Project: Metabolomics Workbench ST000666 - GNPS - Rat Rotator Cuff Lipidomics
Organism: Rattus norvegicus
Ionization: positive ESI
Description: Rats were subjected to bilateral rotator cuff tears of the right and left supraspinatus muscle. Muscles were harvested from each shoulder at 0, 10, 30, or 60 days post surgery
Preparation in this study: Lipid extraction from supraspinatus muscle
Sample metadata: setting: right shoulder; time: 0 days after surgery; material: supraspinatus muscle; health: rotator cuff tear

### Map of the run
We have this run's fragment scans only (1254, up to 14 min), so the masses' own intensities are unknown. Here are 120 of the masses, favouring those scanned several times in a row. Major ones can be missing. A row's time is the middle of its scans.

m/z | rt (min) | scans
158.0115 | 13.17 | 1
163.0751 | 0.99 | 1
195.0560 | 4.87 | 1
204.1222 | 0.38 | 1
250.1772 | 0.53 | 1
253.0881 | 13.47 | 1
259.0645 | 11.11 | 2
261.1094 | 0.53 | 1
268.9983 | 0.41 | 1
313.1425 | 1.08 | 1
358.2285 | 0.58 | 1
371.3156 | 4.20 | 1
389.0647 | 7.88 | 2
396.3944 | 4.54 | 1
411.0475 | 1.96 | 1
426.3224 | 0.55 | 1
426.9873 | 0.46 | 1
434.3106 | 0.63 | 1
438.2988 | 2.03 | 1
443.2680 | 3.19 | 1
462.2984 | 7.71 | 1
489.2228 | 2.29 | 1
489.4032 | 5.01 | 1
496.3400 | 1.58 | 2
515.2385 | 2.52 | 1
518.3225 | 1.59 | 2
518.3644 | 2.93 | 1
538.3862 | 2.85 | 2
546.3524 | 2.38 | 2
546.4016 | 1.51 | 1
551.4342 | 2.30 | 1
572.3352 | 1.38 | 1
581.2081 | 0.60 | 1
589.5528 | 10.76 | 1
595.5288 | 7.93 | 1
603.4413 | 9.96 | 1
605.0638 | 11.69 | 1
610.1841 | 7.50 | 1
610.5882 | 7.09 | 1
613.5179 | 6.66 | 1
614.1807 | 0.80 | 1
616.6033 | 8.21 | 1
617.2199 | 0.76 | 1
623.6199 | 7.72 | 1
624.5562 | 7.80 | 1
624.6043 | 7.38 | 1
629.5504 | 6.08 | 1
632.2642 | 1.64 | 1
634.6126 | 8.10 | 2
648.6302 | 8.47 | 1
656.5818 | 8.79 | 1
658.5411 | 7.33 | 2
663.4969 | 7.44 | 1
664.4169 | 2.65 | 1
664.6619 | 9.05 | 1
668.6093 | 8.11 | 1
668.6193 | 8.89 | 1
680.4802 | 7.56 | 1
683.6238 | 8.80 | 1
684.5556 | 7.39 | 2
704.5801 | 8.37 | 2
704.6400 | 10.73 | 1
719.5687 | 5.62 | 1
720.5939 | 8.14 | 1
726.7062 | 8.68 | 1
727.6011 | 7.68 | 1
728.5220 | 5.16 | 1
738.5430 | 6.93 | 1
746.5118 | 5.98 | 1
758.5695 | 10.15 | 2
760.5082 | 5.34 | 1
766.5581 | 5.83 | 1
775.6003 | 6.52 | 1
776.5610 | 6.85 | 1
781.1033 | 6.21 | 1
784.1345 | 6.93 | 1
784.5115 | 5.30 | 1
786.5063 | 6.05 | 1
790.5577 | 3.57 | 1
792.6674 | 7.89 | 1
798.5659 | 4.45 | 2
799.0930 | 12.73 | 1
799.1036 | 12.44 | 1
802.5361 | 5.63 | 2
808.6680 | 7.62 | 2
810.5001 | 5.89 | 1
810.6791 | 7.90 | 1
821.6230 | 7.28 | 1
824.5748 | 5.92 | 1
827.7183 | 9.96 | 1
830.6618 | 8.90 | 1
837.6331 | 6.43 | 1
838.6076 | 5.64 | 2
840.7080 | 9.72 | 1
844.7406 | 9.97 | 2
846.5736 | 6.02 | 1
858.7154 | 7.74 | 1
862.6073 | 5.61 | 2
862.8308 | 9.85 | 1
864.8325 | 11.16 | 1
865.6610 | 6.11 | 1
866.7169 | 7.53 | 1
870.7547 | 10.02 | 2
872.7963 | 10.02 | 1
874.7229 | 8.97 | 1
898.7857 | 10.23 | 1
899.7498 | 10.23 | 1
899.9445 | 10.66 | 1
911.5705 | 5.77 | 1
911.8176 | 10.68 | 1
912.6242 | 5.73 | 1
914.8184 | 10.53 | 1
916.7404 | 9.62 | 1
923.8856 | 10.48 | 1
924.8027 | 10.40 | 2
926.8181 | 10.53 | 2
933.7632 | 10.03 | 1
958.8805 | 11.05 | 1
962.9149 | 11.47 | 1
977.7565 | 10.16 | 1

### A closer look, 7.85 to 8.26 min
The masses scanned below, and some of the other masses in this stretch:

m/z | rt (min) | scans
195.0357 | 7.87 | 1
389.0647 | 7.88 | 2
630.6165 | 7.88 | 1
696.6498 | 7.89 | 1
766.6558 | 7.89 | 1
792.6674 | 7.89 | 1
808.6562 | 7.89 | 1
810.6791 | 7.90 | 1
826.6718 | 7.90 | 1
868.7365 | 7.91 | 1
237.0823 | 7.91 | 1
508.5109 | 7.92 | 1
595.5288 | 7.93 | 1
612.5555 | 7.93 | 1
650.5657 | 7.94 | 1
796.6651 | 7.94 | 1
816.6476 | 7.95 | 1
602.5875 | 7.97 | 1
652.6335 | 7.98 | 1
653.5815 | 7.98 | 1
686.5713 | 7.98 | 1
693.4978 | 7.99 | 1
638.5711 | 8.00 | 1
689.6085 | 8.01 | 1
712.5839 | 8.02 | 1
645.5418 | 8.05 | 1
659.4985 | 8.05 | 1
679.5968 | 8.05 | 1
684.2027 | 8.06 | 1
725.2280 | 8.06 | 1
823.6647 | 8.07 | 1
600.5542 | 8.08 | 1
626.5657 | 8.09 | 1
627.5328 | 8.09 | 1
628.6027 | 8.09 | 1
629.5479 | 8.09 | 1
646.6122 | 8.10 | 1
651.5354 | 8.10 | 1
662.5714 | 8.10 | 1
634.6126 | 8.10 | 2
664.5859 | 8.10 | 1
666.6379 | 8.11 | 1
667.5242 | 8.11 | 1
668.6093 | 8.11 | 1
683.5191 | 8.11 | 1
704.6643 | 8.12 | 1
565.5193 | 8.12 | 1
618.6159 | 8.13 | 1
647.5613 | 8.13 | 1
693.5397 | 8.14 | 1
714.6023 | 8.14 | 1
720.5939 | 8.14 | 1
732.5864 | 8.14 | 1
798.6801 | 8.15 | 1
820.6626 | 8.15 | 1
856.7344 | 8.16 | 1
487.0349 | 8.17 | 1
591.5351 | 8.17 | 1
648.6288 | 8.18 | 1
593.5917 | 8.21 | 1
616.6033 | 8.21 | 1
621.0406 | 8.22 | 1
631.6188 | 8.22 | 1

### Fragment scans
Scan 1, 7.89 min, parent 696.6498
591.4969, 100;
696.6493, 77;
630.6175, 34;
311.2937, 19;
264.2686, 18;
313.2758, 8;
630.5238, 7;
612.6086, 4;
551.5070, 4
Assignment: Ion formula probably C43H86NO5+.

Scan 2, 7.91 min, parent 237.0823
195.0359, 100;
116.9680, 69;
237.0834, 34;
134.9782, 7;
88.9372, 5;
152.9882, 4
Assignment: Likely inorganic or metal-containing ion.

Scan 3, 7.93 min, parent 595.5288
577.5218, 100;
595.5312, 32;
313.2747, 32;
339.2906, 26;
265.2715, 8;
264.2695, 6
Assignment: Ion formula probably C37H71O5+.
Peak formulas, by exact mass:
  313.2747: C19H37O3+
  339.2906: C21H39O3+
  577.5218: C37H69O4+ loss of H2O
  595.5312: C37H71O5+ (precursor)

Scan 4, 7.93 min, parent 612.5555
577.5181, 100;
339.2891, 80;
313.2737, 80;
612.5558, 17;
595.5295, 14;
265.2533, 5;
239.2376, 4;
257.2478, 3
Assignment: Lipid: DG 16:0_18:1 (C37H70O5, [M+NH4]+).
Peak formulas, by exact mass:
  239.2376: C16H31O+
  265.2533: C18H33O+
  313.2737: C19H37O3+
  339.2891: C21H39O3+
  577.5181: C37H69O4+ loss of H2O + NH3
  595.5295: C37H71O5+ loss of NH3
  612.5558: C37H74NO5+ (precursor)

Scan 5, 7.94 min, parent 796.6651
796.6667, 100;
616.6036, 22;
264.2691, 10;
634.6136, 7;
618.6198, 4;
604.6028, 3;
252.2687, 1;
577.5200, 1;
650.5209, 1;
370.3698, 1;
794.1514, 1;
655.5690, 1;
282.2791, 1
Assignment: hexosylceramide; HexCer 18:1;O2/23:1; C47H89NO8; [M+H]+. Double-bond positions are not determined.
Peak formulas, by exact mass:
  252.2687: C17H34N+
  264.2691: C18H34N+
  370.3698: C23H48NO2+
  577.5200: C37H69O4+
  604.6028: C40H78NO2+
  616.6036: C41H78NO2+
  618.6198: C41H80NO2+
  634.6136: C41H80NO3+
  796.6667: C47H90NO8+ (precursor)

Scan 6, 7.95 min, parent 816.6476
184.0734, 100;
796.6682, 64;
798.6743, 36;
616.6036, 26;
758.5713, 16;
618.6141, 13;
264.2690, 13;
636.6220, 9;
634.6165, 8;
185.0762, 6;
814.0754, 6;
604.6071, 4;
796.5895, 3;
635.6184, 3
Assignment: phosphatidylcholine; PC 38:1; C46H90NO8P; [M+H]+.
Peak formulas, by exact mass:
  184.0734: C5H15NO4P+
  264.2690: C18H34N+
  616.6036: C41H78NO2+
  618.6141: C41H80NO2+
  758.5713: C42H81NO8P+ loss of C4H10

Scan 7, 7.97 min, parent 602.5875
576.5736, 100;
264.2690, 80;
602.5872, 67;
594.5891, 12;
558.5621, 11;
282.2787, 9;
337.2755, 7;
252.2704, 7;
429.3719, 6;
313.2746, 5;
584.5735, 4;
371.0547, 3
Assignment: Fragments are those of a ceramide. Mass fits Cer 18:1;O2/22:1, C40H77NO3, as [M+H-H2O]+. Double-bond positions are not determined.
Peak formulas, by exact mass:
  264.2690: C18H34N+
  282.2787: C18H36NO+
  558.5621: C38H72NO+ loss of C2H4O
  576.5736: C38H74NO2+ loss of C2H2
  602.5872: C40H76NO2+ (precursor)

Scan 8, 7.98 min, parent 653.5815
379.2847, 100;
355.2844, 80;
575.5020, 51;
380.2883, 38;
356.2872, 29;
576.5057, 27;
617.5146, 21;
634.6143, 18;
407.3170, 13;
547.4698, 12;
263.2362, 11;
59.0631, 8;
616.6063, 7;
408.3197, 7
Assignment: Ion formula C39H77N2O5+; adduct and structure open. This ion alone may not settle the call.

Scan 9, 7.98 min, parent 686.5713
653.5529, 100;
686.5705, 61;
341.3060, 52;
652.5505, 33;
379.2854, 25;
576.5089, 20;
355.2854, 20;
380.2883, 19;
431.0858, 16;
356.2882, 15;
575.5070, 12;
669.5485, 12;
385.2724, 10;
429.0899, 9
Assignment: Level 3: DG 18:0_22:6 | C43H72O5 | [M+NH4]+. Chain lengths come from the fragments; sn-positions and double-bond positions are open.
Peak formulas, by exact mass:
  341.3060: C21H41O3+
  355.2854: C21H39O4+
  379.2854: C23H39O4+
  385.2724: C25H37O3+
  575.5070: C40H65NO+•
  576.5089: C37H68O4+•
  669.5485: C43H73O5+ loss of NH3
  686.5705: C43H76NO5+ (precursor)

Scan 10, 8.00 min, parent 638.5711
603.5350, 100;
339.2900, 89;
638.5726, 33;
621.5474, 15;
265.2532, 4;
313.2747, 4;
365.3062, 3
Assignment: Lipid: DG 18:1_18:1 (C39H72O5, [M+NH4]+). Double-bond positions are not determined.
Peak formulas, by exact mass:
  265.2532: C18H33O+
  339.2900: C21H39O3+
  603.5350: C39H71O4+ loss of H2O + NH3
  621.5474: C39H73O5+ loss of NH3
  638.5726: C39H76NO5+ (precursor)

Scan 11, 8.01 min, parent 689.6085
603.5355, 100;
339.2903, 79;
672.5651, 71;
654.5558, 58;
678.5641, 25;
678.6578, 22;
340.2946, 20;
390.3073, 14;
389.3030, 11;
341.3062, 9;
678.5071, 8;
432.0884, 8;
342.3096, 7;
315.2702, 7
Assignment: Ion formula probably C44H81O5+.

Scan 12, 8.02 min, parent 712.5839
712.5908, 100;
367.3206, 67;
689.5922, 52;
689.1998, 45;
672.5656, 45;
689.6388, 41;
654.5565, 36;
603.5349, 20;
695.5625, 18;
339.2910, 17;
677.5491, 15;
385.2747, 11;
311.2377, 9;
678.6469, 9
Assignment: Likely siloxane background ion. A better scan would help confirm this.

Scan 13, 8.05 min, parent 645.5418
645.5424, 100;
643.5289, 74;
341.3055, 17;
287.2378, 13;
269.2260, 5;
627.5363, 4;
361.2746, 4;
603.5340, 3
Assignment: Ion formula probably C41H73O5+.

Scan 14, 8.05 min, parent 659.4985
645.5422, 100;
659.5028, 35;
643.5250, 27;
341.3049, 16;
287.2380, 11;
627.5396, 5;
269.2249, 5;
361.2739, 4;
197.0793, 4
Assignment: Comes out with scan 10, and together they fit one molecule, C39H72O5, as [M+NH4]+ there and [M+K]+ here. That would make the ion C39H72KO5+.

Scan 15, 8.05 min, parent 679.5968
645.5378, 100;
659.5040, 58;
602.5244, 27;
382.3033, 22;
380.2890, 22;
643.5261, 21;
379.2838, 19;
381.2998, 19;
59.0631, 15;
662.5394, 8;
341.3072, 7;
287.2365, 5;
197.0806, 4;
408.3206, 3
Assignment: Ion formula probably C41H79N2O5+. This ion alone may not settle the call.

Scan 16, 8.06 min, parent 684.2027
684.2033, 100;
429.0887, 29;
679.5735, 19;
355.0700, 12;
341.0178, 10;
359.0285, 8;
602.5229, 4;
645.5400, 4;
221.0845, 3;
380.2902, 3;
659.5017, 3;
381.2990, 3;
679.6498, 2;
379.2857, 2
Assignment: Likely siloxane background ion. A better scan would help confirm this.

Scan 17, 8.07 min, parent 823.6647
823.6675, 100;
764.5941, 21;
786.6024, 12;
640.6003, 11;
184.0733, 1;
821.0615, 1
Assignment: C46H93N2NaO6P+; most likely C46H93N2O6P as [M+Na]+. No structure assigned.
Peak formulas, by exact mass:
  764.5941: C43H84NNaO6P+ loss of C3H9N
  823.6675: C46H93N2NaO6P+ (precursor)

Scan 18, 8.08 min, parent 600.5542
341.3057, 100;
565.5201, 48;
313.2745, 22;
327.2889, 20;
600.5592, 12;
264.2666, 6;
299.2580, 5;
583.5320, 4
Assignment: Fragments are those of a diacylglycerol. Mass fits DG 33:0, C36H70O5, as [M+NH4]+.
Peak formulas, by exact mass:
  264.2666: C18H34N+
  299.2580: C18H35O3+
  313.2745: C19H37O3+
  327.2889: C20H39O3+
  341.3057: C21H41O3+
  565.5201: C36H69O4+ loss of H2O + NH3
  600.5592: C36H74NO5+ (precursor)

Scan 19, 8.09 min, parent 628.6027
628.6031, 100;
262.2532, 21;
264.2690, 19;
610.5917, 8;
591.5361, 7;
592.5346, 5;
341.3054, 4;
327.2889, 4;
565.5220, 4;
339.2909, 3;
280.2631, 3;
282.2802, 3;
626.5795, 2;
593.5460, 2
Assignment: Ion formula C42H78NO2+; adduct and structure open.
Peak formulas, by exact mass:
  262.2532: C18H32N+
  264.2690: C18H34N+
  280.2631: C18H34NO+
  282.2802: C18H36NO+
  339.2909: C24H37N+•
  341.3054: C24H39N+•
  610.5917: C42H76NO+ loss of H2O
  628.6031: C42H78NO2+ (precursor)

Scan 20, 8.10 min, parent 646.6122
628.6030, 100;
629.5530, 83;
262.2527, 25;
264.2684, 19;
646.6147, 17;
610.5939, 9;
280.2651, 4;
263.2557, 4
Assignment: C42H80NO3+; most likely C42H79NO3 as [M+H]+. No structure assigned.
Peak formulas, by exact mass:
  262.2527: C18H32N+
  264.2684: C18H34N+
  610.5939: C42H76NO+ loss of 2 H2O
  628.6030: C42H78NO2+ loss of H2O
  646.6147: C42H80NO3+ (precursor)

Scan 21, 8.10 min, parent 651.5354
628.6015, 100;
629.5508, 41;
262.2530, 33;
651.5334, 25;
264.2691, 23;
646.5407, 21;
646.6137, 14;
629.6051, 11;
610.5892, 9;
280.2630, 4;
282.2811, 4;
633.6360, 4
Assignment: Ion formula probably C41H72NaO4+. This ion alone may not settle the call. Some main peaks are unassigned, so the spectrum may be mixed.

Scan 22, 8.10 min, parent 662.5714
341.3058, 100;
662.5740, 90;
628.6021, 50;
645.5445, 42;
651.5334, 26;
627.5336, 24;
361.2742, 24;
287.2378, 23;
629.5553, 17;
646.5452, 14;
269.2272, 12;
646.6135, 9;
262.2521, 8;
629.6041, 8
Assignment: [M+NH4]+ of DG 18:0_20:4, C41H72O5 (rule-based lipid annotation).
Peak formulas, by exact mass:
  262.2521: C18H32N+
  269.2272: C20H29+
  287.2378: C20H31O+
  341.3058: C21H41O3+
  361.2742: C23H37O3+
  627.5336: C41H71O4+ loss of H2O + NH3
  645.5445: C41H73O5+ loss of NH3
  662.5740: C41H76NO5+ (precursor)

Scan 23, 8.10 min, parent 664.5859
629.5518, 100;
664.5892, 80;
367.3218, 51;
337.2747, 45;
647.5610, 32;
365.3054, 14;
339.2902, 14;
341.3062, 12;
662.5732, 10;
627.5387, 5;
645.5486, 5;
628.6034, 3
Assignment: Level 3: DG 18:2_20:1 | C41H74O5 | [M+NH4]+. Chain lengths come from the fragments; sn-positions and double-bond positions are open.
Peak formulas, by exact mass:
  337.2747: C21H37O3+
  339.2902: C21H39O3+
  341.3062: C21H41O3+
  365.3054: C23H41O3+
  367.3218: C23H43O3+
  629.5518: C41H73O4+ loss of H2O + NH3
  647.5610: C41H75O5+ loss of NH3
  664.5892: C41H78NO5+ (precursor)

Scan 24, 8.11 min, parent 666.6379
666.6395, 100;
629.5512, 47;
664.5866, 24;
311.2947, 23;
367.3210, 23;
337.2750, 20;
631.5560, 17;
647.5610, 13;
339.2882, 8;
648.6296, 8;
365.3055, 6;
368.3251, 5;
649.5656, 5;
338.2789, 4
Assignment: Ion formula probably C42H84NO4+.

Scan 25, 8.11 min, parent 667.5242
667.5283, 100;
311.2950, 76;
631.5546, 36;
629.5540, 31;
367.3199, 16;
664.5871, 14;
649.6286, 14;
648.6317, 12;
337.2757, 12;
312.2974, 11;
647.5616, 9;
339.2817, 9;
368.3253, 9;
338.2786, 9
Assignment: Appears at about the same time as scan 22, and together they fit one molecule, C41H72O5, as [M+NH4]+ there and [M+Na]+ here. The ion is then C41H72NaO5+.

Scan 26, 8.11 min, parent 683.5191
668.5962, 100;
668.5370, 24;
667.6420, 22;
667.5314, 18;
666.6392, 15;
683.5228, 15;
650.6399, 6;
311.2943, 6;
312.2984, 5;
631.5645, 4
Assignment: Likely inorganic or metal-containing ion.

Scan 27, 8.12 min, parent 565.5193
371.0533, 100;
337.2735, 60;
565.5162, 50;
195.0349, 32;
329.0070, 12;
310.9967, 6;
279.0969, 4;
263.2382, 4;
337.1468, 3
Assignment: Ion formula probably C36H69O4+. Some main peaks are unassigned, so the spectrum may be mixed.

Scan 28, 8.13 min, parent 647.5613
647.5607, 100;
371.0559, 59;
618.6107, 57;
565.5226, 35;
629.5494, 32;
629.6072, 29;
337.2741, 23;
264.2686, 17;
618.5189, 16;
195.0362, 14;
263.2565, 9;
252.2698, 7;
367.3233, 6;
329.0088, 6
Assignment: Appears at about the same time as scan 23, and together they fit one molecule, C41H74O5, as [M+NH4]+ there and [M+H]+ here. So this ion is probably C41H75O5+.

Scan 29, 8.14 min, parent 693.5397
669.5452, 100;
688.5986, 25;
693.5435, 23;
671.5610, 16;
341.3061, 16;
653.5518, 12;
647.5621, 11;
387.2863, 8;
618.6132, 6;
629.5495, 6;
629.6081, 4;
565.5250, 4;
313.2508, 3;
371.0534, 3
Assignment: Ion formula probably C43H74NaO5+.
Peak formulas, by exact mass:
  341.3061: C21H41O3+
  387.2863: C23H40NaO3+
  693.5435: C43H74NaO5+ (precursor)

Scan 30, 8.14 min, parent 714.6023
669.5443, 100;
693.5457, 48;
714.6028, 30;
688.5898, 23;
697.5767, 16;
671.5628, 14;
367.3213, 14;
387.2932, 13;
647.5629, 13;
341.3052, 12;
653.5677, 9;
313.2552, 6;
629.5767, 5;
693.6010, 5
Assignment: Ion formula probably C43H81NNaO5+. This ion alone may not settle the call.
Peak formulas, by exact mass:
  341.3052: C21H41O3+
  367.3213: C23H43O3+
  647.5629: C41H75O5+ loss of C2H6NNa
  669.5443: C41H74NaO5+ loss of C2H7N
  697.5767: C43H78NaO5+ loss of NH3
  714.6028: C43H81NNaO5+ (precursor)

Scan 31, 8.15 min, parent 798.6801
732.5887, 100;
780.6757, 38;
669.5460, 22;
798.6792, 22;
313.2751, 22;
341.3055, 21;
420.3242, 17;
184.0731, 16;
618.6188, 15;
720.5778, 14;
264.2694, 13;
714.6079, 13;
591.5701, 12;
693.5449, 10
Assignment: C47H92NO8+; most likely C47H91NO8 as [M+H]+. No structure assigned.
Peak formulas, by exact mass:
  264.2694: C18H34N+
  313.2751: C19H37O3+
  341.3055: C21H41O3+
  420.3242: C29H42NO+
  591.5701: C39H75O3+
  618.6188: C41H80NO2+
  780.6757: C47H90NO7+ loss of H2O
  798.6792: C47H92NO8+ (precursor)

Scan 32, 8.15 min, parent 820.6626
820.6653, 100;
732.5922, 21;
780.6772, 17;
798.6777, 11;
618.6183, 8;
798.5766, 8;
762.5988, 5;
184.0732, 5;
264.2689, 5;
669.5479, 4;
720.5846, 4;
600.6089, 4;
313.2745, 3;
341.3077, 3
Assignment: Elutes with scan 31, and the two masses fit one molecule, C47H91NO8, as [M+H]+ there and [M+Na]+ here. That would make the ion C47H91NNaO8+.
Peak formulas, by exact mass:
  264.2689: C18H34N+
  313.2745: C19H37O3+
  341.3077: C24H39N+•
  820.6653: C47H91NNaO8+ (precursor)

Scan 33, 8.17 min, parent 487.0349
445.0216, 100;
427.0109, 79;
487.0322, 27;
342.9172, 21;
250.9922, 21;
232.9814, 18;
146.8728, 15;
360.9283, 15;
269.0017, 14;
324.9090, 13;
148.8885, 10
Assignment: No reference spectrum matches. No confident formula. Precursor loses C2H2O to 445.0216, C2H4O2 to 427.0109.

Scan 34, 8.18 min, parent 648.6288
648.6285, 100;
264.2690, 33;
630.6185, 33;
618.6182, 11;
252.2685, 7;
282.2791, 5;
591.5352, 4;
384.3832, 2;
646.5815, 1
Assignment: Level 3: Cer 18:1;O2/24:1 | C42H81NO3 | [M+H]+.
Peak formulas, by exact mass:
  252.2685: C17H34N+
  264.2690: C18H34N+
  282.2791: C18H36NO+
  384.3832: C24H50NO2+
  618.6182: C41H80NO2+ loss of CH2O
  630.6185: C42H80NO2+ loss of H2O
  648.6285: C42H82NO3+ (precursor)

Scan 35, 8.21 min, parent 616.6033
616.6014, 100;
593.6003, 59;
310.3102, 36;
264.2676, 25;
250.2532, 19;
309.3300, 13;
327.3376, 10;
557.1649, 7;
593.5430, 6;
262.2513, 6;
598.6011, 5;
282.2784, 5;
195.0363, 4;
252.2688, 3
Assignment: Level 4: C41H78NO2+.
Peak formulas, by exact mass:
  250.2532: C17H32N+
  252.2688: C17H34N+
  262.2513: C18H32N+
  264.2676: C18H34N+
  282.2784: C18H36NO+
  310.3102: C20H40NO+
  616.6014: C41H78NO2+ (precursor)

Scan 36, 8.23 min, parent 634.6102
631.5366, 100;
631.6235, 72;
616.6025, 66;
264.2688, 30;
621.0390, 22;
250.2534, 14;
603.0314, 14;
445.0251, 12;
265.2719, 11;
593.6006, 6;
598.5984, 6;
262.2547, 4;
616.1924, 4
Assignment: Ion formula probably C41H80NO3+. Some main peaks are unassigned, so the spectrum may be mixed.

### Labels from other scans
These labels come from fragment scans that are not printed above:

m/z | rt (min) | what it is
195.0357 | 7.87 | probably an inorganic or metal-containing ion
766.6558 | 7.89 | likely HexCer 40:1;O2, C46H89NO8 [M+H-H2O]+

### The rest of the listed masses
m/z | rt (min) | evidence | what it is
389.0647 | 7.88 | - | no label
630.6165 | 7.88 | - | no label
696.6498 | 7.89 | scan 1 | tentatively C43H86NO5+
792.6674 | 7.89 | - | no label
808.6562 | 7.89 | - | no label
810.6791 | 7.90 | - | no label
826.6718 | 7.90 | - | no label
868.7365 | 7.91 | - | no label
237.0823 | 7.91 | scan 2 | probably an inorganic or metal-containing ion
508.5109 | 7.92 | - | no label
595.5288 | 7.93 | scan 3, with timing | probably [M+H]+ of the molecule that gives 612.5555 (DG 16:0_18:1)
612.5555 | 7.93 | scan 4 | DG 16:0_18:1, C37H70O5 [M+NH4]+
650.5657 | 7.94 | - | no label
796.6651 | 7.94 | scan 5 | HexCer 18:1;O2/23:1, C47H89NO8 [M+H]+
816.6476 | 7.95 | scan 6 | PC 38:1, C46H90NO8P [M+H]+
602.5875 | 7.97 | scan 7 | Cer 18:1;O2/22:1, C40H77NO3 [M+H-H2O]+
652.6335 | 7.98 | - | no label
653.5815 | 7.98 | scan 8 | probably C39H77N2O5+
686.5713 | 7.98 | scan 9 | DG 18:0_22:6, C43H72O5 [M+NH4]+
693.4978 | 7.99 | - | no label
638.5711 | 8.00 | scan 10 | DG 18:1_18:1, C39H72O5 [M+NH4]+
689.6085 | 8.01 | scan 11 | tentatively C44H81O5+
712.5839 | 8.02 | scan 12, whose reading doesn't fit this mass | no label
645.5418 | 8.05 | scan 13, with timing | probably [M+H]+ of the molecule that gives 662.5714 (DG 18:0_20:4)
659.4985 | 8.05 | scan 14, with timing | probably [M+K]+ of the molecule that gives 638.5711 (DG 18:1_18:1)
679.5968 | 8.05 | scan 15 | tentatively C41H79N2O5+
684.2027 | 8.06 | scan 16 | probably a siloxane background ion
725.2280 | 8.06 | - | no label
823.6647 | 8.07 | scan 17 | probably C46H93N2O6P [M+Na]+
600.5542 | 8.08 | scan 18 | DG 33:0, C36H70O5 [M+NH4]+
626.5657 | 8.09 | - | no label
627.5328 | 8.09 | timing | probably [M+H-H2O]+ of the molecule that gives 662.5714 (DG 18:0_20:4)
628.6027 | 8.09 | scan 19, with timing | probably [M+H-H2O]+ of the molecule that gives 646.6122 (C42H79NO3)
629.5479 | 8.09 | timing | probably [M+H-H2O]+ of the molecule that gives 664.5859 (DG 18:2_20:1)
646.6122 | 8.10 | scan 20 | probably C42H79NO3 [M+H]+
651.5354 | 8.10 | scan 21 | tentatively C41H72NaO4+ (the spectrum may be mixed)
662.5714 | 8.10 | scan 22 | DG 18:0_20:4, C41H72O5 [M+NH4]+
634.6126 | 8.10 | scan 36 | tentatively C41H80NO3+ (the spectrum may be mixed)
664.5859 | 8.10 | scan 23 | DG 18:2_20:1, C41H74O5 [M+NH4]+
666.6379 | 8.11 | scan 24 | tentatively C42H84NO4+
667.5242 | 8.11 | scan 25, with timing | probably [M+Na]+ of the molecule that gives 662.5714 (DG 18:0_20:4)
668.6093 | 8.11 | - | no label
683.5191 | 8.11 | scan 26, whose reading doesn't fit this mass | no label
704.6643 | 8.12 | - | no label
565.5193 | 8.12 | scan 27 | tentatively C36H69O4+ (the spectrum may be mixed)
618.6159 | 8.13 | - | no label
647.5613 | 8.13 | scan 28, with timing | probably [M+H]+ of the molecule that gives 664.5859 (DG 18:2_20:1)
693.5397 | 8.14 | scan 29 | tentatively C43H74NaO5+
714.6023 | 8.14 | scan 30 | tentatively C43H81NNaO5+
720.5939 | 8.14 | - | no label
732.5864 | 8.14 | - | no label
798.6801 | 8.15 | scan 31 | probably C47H91NO8 [M+H]+
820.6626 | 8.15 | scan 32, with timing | probably [M+Na]+ of the molecule that gives 798.6801 (C47H91NO8)
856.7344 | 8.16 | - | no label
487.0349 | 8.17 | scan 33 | no label
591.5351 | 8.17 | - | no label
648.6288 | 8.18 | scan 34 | Cer 18:1;O2/24:1, C42H81NO3 [M+H]+
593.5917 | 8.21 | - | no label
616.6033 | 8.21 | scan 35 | C41H78NO2+
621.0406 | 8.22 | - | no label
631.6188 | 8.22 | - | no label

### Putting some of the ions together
- At 7.93 min, 2 masses probably come from one molecule, DG 16:0_18:1 (C37H70O5): 612.5555 [M+NH4]+ and 595.5288 [M+H]+.
- At 8.00 min, 2 masses probably come from one molecule, DG 18:1_18:1 (C39H72O5): 638.5711 [M+NH4]+ and 659.4985 [M+K]+.
- At 8.10 min, 2 masses probably come from one molecule, C42H79NO3: 646.6122 [M+H]+ and 628.6027 [M+H-H2O]+.
- At 8.10 min, 4 masses probably come from one molecule, DG 18:0_20:4 (C41H72O5): 662.5714 [M+NH4]+, 645.5418 [M+H]+, 667.5242 [M+Na]+ and 627.5328 [M+H-H2O]+.
- At 8.10 min, 3 masses probably come from one molecule, DG 18:2_20:1 (C41H74O5): 664.5859 [M+NH4]+, 647.5613 [M+H]+ and 629.5479 [M+H-H2O]+.
- At 8.15 min, 2 masses probably come from one molecule, C47H91NO8: 798.6801 [M+H]+ and 820.6626 [M+Na]+.